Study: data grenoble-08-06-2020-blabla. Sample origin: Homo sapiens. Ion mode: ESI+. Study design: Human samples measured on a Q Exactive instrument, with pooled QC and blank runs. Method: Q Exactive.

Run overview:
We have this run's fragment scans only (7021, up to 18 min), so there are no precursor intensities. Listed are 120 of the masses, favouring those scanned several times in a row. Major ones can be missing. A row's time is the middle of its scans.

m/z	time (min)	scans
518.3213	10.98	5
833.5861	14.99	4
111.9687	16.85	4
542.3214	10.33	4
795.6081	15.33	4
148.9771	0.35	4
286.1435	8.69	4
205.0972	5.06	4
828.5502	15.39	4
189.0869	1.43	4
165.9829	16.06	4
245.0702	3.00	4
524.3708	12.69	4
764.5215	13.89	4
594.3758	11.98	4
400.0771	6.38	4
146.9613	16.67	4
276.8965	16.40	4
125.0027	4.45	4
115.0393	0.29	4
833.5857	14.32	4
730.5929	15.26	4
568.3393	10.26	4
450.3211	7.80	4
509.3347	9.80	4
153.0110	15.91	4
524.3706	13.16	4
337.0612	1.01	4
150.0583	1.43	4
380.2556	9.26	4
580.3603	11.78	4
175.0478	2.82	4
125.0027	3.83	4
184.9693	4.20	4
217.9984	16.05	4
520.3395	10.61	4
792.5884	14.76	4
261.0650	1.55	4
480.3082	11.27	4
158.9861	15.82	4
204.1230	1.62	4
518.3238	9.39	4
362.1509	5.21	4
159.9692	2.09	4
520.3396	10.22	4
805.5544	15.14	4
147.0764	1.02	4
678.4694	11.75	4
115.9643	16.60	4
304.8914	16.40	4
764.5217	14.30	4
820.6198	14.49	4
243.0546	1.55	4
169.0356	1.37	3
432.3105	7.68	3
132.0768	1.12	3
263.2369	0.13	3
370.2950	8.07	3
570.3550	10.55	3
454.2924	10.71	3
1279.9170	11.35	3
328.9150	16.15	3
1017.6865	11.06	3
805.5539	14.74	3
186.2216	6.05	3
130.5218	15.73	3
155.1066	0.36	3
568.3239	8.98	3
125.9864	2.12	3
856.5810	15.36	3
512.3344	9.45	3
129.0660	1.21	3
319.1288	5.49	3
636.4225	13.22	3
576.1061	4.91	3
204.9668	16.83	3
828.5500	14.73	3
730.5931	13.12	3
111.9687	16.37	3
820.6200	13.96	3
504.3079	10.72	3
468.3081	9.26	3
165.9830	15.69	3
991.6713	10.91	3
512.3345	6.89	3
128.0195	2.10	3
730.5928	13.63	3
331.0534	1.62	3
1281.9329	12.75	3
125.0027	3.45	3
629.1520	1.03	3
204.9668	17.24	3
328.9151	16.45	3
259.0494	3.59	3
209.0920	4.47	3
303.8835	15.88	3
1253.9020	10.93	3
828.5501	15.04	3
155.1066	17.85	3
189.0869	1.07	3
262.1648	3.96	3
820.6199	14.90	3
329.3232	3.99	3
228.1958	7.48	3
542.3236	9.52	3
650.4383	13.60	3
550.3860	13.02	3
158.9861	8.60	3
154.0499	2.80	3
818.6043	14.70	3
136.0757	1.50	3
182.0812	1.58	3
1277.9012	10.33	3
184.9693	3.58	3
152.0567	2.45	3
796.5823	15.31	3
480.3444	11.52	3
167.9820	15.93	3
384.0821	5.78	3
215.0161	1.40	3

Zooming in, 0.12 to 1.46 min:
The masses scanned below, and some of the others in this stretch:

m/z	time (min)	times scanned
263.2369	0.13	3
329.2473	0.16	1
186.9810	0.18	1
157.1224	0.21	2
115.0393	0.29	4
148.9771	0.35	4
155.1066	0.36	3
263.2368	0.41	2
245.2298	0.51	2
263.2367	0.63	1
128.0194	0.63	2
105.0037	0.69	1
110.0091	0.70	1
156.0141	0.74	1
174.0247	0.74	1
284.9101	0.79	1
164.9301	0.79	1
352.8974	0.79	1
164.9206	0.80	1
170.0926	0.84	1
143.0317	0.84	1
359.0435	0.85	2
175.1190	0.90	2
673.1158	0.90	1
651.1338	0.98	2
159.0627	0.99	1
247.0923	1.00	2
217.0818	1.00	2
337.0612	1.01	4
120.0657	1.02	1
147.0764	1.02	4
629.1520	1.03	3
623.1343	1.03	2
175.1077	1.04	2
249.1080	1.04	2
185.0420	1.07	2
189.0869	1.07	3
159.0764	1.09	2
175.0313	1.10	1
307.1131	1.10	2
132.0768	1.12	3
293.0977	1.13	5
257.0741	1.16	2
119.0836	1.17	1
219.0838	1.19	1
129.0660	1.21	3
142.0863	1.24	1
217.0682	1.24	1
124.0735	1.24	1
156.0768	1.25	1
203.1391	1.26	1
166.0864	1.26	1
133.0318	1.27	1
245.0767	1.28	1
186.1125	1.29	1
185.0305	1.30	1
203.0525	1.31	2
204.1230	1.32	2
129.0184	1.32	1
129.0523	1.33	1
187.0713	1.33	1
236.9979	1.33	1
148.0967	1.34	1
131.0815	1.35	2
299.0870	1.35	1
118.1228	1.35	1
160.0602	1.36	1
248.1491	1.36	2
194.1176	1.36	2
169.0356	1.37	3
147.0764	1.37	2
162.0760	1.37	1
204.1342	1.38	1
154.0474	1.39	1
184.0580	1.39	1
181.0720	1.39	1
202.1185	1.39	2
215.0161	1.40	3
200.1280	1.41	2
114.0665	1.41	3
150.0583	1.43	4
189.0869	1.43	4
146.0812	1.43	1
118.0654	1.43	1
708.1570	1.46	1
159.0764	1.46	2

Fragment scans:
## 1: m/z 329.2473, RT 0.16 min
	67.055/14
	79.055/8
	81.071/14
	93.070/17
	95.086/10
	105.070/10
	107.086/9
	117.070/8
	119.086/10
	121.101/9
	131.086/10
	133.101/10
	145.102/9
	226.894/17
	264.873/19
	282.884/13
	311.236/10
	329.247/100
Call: The ion is C22H33O2+. Estimated probability 0.98.
Fragment ions: 329.247 = C22H33O2+ precursor; 145.102 = C11H13+; 133.101 = C10H13+; 131.086 = C10H11+; 121.101 = C9H13+; 119.086 = C9H11+; 117.070 = C9H9+; 107.086 = C8H11+; 105.070 = C8H9+; 95.086 = C7H11+; 93.070 = C7H9+; 81.071 = C6H9+; 79.055 = C6H7+; 67.055 = C5H7+

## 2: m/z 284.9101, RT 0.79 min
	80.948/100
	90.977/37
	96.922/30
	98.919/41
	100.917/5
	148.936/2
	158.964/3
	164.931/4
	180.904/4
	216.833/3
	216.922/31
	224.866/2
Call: Likely inorganic or metal-containing ion. Estimated probability 0.80.

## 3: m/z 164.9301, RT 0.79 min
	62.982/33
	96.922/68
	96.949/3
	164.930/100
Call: Likely inorganic or metal-containing ion. A better scan would help confirm this. Estimated probability 0.77.

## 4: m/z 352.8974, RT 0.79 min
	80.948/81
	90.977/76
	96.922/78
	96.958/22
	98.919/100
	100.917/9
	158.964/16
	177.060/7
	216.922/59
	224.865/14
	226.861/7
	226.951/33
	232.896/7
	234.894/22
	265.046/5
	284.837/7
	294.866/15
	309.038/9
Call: Likely inorganic or metal-containing ion. Estimated probability 0.80.

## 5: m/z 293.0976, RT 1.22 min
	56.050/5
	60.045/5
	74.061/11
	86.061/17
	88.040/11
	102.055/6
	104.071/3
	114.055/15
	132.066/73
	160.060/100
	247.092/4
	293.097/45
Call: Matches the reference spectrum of EDTA. Formula C10H16N2O8, ion [M+H]+, structure C(=O)(O)CN(CCN(CC(=O)O)CC(=O)O)CC(=O)O.
Fragment ions: 293.097 = C10H17N2O8+ precursor; 160.060 = C6H10NO4+ (*CCN(CC(=O)O)CC(=O)O); 132.066 = C5H10NO3+; 114.055 = C5H8NO2+; 104.071 = C4H10NO2+; 102.055 = C4H8NO2+; 88.040 = C3H6NO2+; 86.061 = C4H8NO+; 74.061 = C3H8NO+; 60.045 = C2H6NO+; 56.050 = C3H6N+

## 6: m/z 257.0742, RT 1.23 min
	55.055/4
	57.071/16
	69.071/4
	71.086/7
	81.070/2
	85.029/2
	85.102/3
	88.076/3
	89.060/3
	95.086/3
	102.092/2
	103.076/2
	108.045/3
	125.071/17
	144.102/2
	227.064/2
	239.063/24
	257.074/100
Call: Best ion formula, uncertain: C8H14N2NaO6+. Estimated probability 0.53.
Fragment ions: 257.074 = C8H14N2NaO6+ precursor; 144.102 = C7H14NO2+; 125.071 = C6H9N2O+; 108.045 = C6H6NO+; 103.076 = C5H11O2+; 102.092 = C5H12NO+; 95.086 = C7H11+; 89.060 = C4H9O2+; 88.076 = C4H10NO+; 85.102 = C6H13+; 85.029 = C4H5O2+; 81.070 = C6H9+; 71.086 = C5H11+; 69.071 = C5H9+; 57.071 = C4H9+; 55.055 = C4H7+

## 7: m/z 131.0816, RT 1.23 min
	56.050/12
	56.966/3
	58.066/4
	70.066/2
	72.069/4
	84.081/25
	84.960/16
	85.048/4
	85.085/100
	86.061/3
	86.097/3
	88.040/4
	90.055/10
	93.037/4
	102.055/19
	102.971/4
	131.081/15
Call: The ion is C5H11N2O2+.

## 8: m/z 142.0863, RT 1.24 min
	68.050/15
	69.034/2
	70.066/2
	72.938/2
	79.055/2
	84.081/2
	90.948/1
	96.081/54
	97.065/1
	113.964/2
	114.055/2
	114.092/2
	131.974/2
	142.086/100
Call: The ion is C7H12NO2+. Estimated probability 1.00. Likely class: Carboxylic acids and derivatives. Possibly formed in the source.
Fragment ions: 142.086 = C7H12NO2+ precursor; 96.081 = C6H10N+; 68.050 = C4H6N+

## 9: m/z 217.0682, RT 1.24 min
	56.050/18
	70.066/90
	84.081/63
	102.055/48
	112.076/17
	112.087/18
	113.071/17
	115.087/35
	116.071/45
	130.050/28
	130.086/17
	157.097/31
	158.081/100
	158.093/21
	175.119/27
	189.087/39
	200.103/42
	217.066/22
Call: Small ions: 113.071 C5H9N2O+, 112.076 C6H10NO+.

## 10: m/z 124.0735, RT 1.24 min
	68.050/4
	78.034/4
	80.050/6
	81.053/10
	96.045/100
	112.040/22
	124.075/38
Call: Best ion formula, uncertain: C5H11NNaO+. Another ion of the same compound would help confirm this.

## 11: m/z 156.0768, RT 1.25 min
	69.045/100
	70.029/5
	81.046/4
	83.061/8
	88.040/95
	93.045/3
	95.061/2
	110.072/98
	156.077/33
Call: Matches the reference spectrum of 3-(1-Pyrazolyl)-alanine. Formula C6H9N3O2, ion [M+H]+, structure NC(Cn1cccn1)C(=O)O.
Fragment ions: 156.077 = C6H10N3O2+ precursor; 110.072 = C5H8N3+; 88.040 = C3H6NO2+; 83.061 = C4H7N2+ (*Cn1cccn1); 81.046 = C4H5N2+ (*Cn1cccn1); 70.029 = C3H4NO+; 69.045 = C3H5N2+

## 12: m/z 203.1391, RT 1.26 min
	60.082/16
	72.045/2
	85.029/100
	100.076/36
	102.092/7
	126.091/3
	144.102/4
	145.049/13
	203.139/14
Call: The ion is C9H19N2O3+. Estimated probability 0.98.
Fragment ions: 203.139 = C9H19N2O3+ precursor; 102.092 = C5H12NO+; 100.076 = C5H10NO+; 85.029 = C4H5O2+; 60.082 = C3H10N+
Ranked candidates for C9H18N2O3 [M+H]+: N-Acetylisoputreanine, CC(=O)NCCCNCCCC(=O)O (0.18); not listed (0.82)

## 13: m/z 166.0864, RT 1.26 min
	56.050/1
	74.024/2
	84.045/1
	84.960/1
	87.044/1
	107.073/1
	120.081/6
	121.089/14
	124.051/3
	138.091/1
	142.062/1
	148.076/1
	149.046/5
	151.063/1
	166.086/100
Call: The ion is C9H12NO2+. Estimated probability 0.98.
Fragment ions: 166.086 = C9H12NO2+ precursor; 148.076 = C9H10NO+; 121.089 = C8H11N+•; 120.081 = C8H10N+; 87.044 = C4H7O2+; 84.045 = C4H6NO+; 74.024 = C2H4NO2+; 56.050 = C3H6N+

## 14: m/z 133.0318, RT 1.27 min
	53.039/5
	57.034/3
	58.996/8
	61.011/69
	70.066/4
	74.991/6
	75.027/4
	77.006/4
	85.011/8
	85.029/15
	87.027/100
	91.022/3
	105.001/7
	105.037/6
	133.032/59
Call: C5H9O2S+; most likely C5H8O2S as [M+H]+. No structure assigned. Estimated probability 0.93. Likely class: Lactones.
Fragment ions: 133.032 = C5H9O2S+ precursor; 105.037 = C4H9OS+; 105.001 = C3H5O2S+; 87.027 = C4H7S+; 85.029 = C4H5O2+; 85.011 = C4H5S+; 75.027 = C3H7S+; 74.991 = C2H3OS+; 61.011 = C2H5S+; 58.996 = C2H3S+; 53.039 = C4H5+
Ranked candidates for C5H8O2S [M+H]+: 3-methylsulfanyloxolan-2-one, CSC1CCOC1=O (0.42); not listed (0.58)

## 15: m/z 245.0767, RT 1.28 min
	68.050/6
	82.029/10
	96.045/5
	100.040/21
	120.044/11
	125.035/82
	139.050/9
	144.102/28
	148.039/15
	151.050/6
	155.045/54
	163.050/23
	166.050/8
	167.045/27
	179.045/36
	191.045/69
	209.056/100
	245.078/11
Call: Pseudouridine, C9H12N2O6, [M+H]+, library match (level 2). SMILES OCC1OC(c2cnc(O)nc2O)C(O)C1O.
Fragment ions: 245.078 = C9H13N2O6+ precursor; 209.056 = C9H9N2O4+; 191.045 = C9H7N2O3+; 179.045 = C8H7N2O3+; 167.045 = C7H7N2O3+; 166.050 = C8H8NO3+; 163.050 = C8H7N2O2+; 155.045 = C6H7N2O3+; 151.050 = C7H7N2O2+; 148.039 = C8H6NO2+; 139.050 = C6H7N2O2+; 125.035 = C5H5N2O2+; 120.044 = C7H6NO+; 100.040 = C4H6NO2+; 96.045 = C5H6NO+; 82.029 = C4H4NO+

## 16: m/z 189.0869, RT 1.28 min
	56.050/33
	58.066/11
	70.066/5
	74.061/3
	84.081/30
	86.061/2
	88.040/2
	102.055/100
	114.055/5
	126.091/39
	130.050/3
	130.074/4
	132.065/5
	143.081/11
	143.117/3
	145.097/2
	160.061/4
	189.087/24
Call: The ion is C7H13N2O4+. Possibly formed in the source. Estimated probability 0.99.
Fragment ions: 189.087 = C7H13N2O4+ precursor; 143.081 = C6H11N2O2+; 132.065 = C5H10NO3+; 114.055 = C5H8NO2+; 102.055 = C4H8NO2+; 84.081 = C5H10N+; 70.066 = C4H8N+; 58.066 = C3H8N+; 56.050 = C3H6N+

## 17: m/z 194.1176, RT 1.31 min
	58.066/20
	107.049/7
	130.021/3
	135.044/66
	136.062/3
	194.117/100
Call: Tentatively (4-carboxyphenyl)methyl-trimethylazanium, C[N+](C)(C)Cc1ccc(C(=O)O)cc1 (C11H16NO2, [M]+). Estimated probability 0.57.
Fragment ions: 194.117 = C11H16NO2+ precursor; 135.044 = C8H7O2+; 107.049 = C7H7O+; 58.066 = C3H8N+
Ranked candidates for C11H16NO2 [M]+: (4-carboxyphenyl)methyl-trimethylazanium, C[N+](C)(C)Cc1ccc(C(=O)O)cc1 (0.57); (3-carboxyphenyl)methyl-trimethylazanium, C[N+](C)(C)Cc1cccc(C(=O)O)c1 (0.06); not listed (0.37)

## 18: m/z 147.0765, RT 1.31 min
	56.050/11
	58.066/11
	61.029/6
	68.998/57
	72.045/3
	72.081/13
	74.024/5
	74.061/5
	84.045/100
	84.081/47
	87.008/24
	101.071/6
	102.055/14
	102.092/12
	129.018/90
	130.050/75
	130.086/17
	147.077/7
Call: [M+H]+ of C5H10N2O3, probably Glutamine, NC(=O)CCC(N)C(=O)O. Estimated probability 0.81. Likely class: Carboxylic acids and derivatives.
Fragment ions: 147.077 = C5H11N2O3+ precursor; 130.050 = C5H8NO3+; 102.055 = C4H8NO2+; 101.071 = C4H9N2O+; 87.008 = C3H3O3+; 84.045 = C4H6NO+; 74.061 = C3H8NO+; 74.024 = C2H4NO2+; 72.081 = C4H10N+; 68.998 = C3HO2+; 61.029 = C2H5O2+; 58.066 = C3H8N+; 56.050 = C3H6N+
Ranked candidates for C5H10N2O3 [M+H]+: Glutamine, NC(=O)CCC(N)C(=O)O (0.81); [(1R)-1,4-diamino-4-oxobutyl] formate, NC(=O)CCC(N)OC=O (0.04); not listed (0.15)

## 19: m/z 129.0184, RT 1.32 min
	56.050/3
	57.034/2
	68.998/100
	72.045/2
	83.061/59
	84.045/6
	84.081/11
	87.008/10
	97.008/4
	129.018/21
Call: Mass differences fit C2H2O to 87.008, C2H4O2 to 68.998. Small ions: 87.008 C3H3O3+.

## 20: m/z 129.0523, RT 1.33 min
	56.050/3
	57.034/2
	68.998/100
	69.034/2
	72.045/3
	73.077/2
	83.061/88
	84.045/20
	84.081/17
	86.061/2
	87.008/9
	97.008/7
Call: Small ions: 84.045 C4H6NO+, 83.061 C4H7N2+. Commonly read as 84.045 (glutamate or glutamine fragment), though other structures fit.

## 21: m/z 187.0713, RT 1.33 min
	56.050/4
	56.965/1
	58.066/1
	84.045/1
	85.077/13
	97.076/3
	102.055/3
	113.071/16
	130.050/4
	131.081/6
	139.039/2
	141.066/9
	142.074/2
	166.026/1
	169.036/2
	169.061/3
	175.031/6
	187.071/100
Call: C7H11N2O4+; most likely C7H10N2O4 as [M+H]+. No structure assigned. Estimated probability 0.89. Likely class: Carboxylic acids and derivatives.
Fragment ions: 187.071 = C7H11N2O4+ precursor; 169.061 = C7H9N2O3+; 141.066 = C6H9N2O2+; 131.081 = C5H11N2O2+; 130.050 = C5H8NO3+; 113.071 = C5H9N2O+; 102.055 = C4H8NO2+; 97.076 = C5H9N2+; 85.077 = C4H9N2+; 84.045 = C4H6NO+; 58.066 = C3H8N+; 56.050 = C3H6N+
Ranked candidates for C7H10N2O4 [M+H]+: 2-(4-methyl-2,3-dioxopiperazin-1-yl)acetic acid, CN1CCN(CC(=O)O)C(=O)C1=O (0.21); 2-(4-methyl-2,5-dioxopiperazin-1-yl)acetic acid, CN1CC(=O)N(CC(=O)O)CC1=O (0.04); not listed (0.75)

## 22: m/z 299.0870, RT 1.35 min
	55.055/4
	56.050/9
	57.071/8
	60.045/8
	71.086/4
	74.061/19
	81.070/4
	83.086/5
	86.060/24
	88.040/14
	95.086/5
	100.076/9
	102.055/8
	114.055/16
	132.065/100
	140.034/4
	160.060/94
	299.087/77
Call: Small ions: 132.065 C5H10NO3+, 114.055 C5H8NO2+, 102.055 C4H8NO2+, 100.076 C5H10NO+, 88.040 C3H6NO2+, 86.060 C4H8NO+, 83.086 C6H11+, 74.061 C3H8NO+, 60.045 C2H6NO+.

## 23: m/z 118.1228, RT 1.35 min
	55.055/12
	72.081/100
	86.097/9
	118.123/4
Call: Best ion formula, uncertain: C6H16NO+. A better scan would help confirm this. Estimated probability 0.83.
Fragment ions: 118.123 = C6H16NO+ precursor; 86.097 = C5H12N+; 72.081 = C4H10N+; 55.055 = C4H7+

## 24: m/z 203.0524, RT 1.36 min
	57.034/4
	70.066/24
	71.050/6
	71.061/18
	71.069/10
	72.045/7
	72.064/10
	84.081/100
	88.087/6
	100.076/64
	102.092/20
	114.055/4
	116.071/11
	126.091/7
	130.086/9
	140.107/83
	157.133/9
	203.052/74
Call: Small ions: 71.050 C4H7O+.

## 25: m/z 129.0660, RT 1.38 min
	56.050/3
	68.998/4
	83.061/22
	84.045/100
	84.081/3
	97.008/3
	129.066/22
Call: Likely Glutamine, NC(=O)CCC(N)C(=O)O or a close isomer (C5H10N2O3, [M+H-H2O]+). Estimated probability 0.79. Likely class: Carboxylic acids and derivatives.
Fragment ions: 129.066 = C5H9N2O2+ precursor; 84.045 = C4H6NO+; 83.061 = C4H7N2+; 68.998 = C3HO2+
Ranked candidates for C5H10N2O3 [M+H-H2O]+: Glutamine, NC(=O)CCC(N)C(=O)O (0.43); not listed (0.57)

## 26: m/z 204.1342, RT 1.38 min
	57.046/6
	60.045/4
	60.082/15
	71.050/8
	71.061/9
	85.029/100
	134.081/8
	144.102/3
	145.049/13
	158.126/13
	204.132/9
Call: Best ion formula, uncertain: C8H18N3O3+. Estimated probability 0.58.
Fragment ions: 134.081 = C5H12NO3+; 85.029 = C4H5O2+; 71.061 = C3H7N2+; 71.050 = C4H7O+; 60.082 = C3H10N+; 57.046 = C2H5N2+

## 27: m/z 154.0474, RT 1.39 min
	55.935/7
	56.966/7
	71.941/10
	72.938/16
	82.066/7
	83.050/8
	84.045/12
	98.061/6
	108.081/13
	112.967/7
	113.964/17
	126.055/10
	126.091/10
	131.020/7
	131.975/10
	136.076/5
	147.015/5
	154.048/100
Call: The ion is C5H9NNaO3+. Another ion of the same compound would help confirm this.

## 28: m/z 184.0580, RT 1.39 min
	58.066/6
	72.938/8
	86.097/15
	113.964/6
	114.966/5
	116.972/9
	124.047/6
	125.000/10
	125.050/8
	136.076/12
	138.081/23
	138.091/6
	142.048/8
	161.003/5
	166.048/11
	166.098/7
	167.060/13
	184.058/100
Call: Best ion formula, uncertain: C6H11NNaO4+. A better scan would help confirm this.

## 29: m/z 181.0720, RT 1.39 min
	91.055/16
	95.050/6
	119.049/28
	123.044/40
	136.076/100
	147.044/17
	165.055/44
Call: C7H9N4O2+; most likely C7H8N4O2 as [M+H]+. No structure assigned. A better scan would help confirm this. Estimated probability 0.85.
Fragment ions: 165.055 = C7H7N3O2+•; 147.044 = C7H5N3O+•; 136.076 = C6H8N4+•
Ranked candidates for C7H8N4O2 [M+H]+: Theophylline, Cn1c(=O)c2[nH]cnc2n(C)c1=O (0.09); 1-methyl-8-methylidene-7,9-dihydro-3H-purine-2,6-dione, C=C1Nc2[nH]c(=O)n(C)c(=O)c2N1 (0.06); 1,9-dimethyl-3H-purine-2,6-dione, Cn1c(=O)[nH]c2c(ncn2C)c1=O (0.04); Paraxanthine, Cn1c(O)nc2ncn(C)c2c1=O (0.04); not listed (0.77)

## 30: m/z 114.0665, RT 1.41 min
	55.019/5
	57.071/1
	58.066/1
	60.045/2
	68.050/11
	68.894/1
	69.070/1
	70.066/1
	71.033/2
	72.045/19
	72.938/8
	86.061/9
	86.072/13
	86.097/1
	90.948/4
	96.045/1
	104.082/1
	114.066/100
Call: The ion is C4H8N3O+. Estimated probability 0.99.
Fragment ions: 114.066 = C4H8N3O+ precursor; 86.072 = C3H8N3+; 72.045 = C3H6NO+; 60.045 = C2H6NO+; 58.066 = C3H8N+; 55.019 = C3H3O+

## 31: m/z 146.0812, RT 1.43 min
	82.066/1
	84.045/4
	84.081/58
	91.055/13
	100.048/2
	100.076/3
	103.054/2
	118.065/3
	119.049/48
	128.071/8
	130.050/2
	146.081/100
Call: C6H12NO3+; most likely C6H11NO3 as [M+H]+. No structure assigned. Estimated probability 0.82.
Fragment ions: 146.081 = C6H12NO3+ precursor; 130.050 = C5H8NO3+; 128.071 = C6H10NO2+; 100.076 = C5H10NO+; 84.081 = C5H10N+; 84.045 = C4H6NO+

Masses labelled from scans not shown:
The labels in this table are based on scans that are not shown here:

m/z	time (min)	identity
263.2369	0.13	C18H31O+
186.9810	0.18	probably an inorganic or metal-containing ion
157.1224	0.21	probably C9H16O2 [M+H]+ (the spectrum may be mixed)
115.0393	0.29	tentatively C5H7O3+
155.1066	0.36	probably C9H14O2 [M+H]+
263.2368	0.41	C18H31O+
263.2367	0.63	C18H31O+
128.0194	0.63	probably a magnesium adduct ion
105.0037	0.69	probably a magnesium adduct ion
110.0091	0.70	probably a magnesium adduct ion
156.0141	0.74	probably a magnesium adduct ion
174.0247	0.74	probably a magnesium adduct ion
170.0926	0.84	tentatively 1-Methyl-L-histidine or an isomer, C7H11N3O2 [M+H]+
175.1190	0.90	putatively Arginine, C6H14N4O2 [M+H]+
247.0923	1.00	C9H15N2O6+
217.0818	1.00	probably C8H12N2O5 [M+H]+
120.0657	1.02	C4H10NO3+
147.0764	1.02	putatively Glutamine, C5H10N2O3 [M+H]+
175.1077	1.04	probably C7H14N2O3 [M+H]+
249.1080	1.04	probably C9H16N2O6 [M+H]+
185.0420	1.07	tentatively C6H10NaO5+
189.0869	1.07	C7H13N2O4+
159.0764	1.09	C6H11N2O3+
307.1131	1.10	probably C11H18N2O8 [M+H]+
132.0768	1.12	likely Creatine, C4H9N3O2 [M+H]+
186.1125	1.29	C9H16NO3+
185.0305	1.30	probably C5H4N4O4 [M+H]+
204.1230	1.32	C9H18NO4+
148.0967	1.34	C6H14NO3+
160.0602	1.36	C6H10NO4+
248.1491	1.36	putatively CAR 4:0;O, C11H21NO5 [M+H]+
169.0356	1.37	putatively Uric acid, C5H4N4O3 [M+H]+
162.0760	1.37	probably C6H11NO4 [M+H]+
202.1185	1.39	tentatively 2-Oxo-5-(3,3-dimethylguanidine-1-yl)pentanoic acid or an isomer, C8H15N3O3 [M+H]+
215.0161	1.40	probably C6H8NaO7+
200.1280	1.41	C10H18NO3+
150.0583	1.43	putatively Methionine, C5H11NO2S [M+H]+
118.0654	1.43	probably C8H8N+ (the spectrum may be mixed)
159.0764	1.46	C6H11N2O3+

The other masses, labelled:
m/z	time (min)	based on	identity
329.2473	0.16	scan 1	C22H33O2+
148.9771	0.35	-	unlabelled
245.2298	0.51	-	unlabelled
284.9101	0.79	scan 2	probably an inorganic or metal-containing ion
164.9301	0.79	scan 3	probably an inorganic or metal-containing ion
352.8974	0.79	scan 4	probably an inorganic or metal-containing ion
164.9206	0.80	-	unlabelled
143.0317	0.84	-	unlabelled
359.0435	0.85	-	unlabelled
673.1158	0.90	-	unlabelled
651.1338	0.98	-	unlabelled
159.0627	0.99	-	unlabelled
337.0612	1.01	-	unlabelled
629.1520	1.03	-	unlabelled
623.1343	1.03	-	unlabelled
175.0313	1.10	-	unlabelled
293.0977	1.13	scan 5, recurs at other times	putatively EDTA, C10H16N2O8 [M+H]+, usually a lab contaminant (perhaps background, or a peak's tail)
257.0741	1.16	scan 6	tentatively C8H14N2NaO6+
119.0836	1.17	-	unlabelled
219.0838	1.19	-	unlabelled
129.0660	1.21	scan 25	likely Glutamine or an isomer, C5H10N2O3 [M+H-H2O]+
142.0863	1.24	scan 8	C7H12NO2+
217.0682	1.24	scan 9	unlabelled
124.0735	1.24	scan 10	tentatively C5H11NNaO+
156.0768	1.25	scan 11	putatively 3-(1-Pyrazolyl)-alanine, C6H9N3O2 [M+H]+
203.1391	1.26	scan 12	C9H19N2O3+
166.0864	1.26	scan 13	C9H12NO2+
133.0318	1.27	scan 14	probably C5H8O2S [M+H]+
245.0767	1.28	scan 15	putatively Pseudouridine, C9H12N2O6 [M+H]+
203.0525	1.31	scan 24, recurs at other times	unlabelled (perhaps background, or a peak's tail)
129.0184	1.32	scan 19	unlabelled
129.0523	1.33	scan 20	unlabelled
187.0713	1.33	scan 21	probably C7H10N2O4 [M+H]+
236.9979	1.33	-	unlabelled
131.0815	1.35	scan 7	probably C5H11N2O2+
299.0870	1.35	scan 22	unlabelled
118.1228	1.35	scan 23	tentatively C6H16NO+
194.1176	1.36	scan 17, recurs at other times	tentatively (4-carboxyphenyl)methyl-trimethylazanium, C11H16NO2 [M]+, usually a lab contaminant (perhaps background, or a peak's tail)
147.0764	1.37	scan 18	likely Glutamine, C5H10N2O3 [M+H]+
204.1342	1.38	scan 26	tentatively C8H18N3O3+
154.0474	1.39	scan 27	probably C5H9NNaO3+
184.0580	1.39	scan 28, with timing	probably [M+Na]+ of the molecule that gives 162.0760 (C6H11NO4)
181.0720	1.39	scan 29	probably C7H8N4O2 [M+H]+
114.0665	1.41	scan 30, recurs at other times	C4H8N3O+ (perhaps background, or a peak's tail)
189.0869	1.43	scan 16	C7H13N2O4+
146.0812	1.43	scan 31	probably C6H11NO3 [M+H]+
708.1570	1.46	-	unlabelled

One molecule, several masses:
- At 1.37 min, 2 masses probably come from one molecule, C6H11NO4: 162.0760 [M+H]+ and 184.0580 [M+Na]+.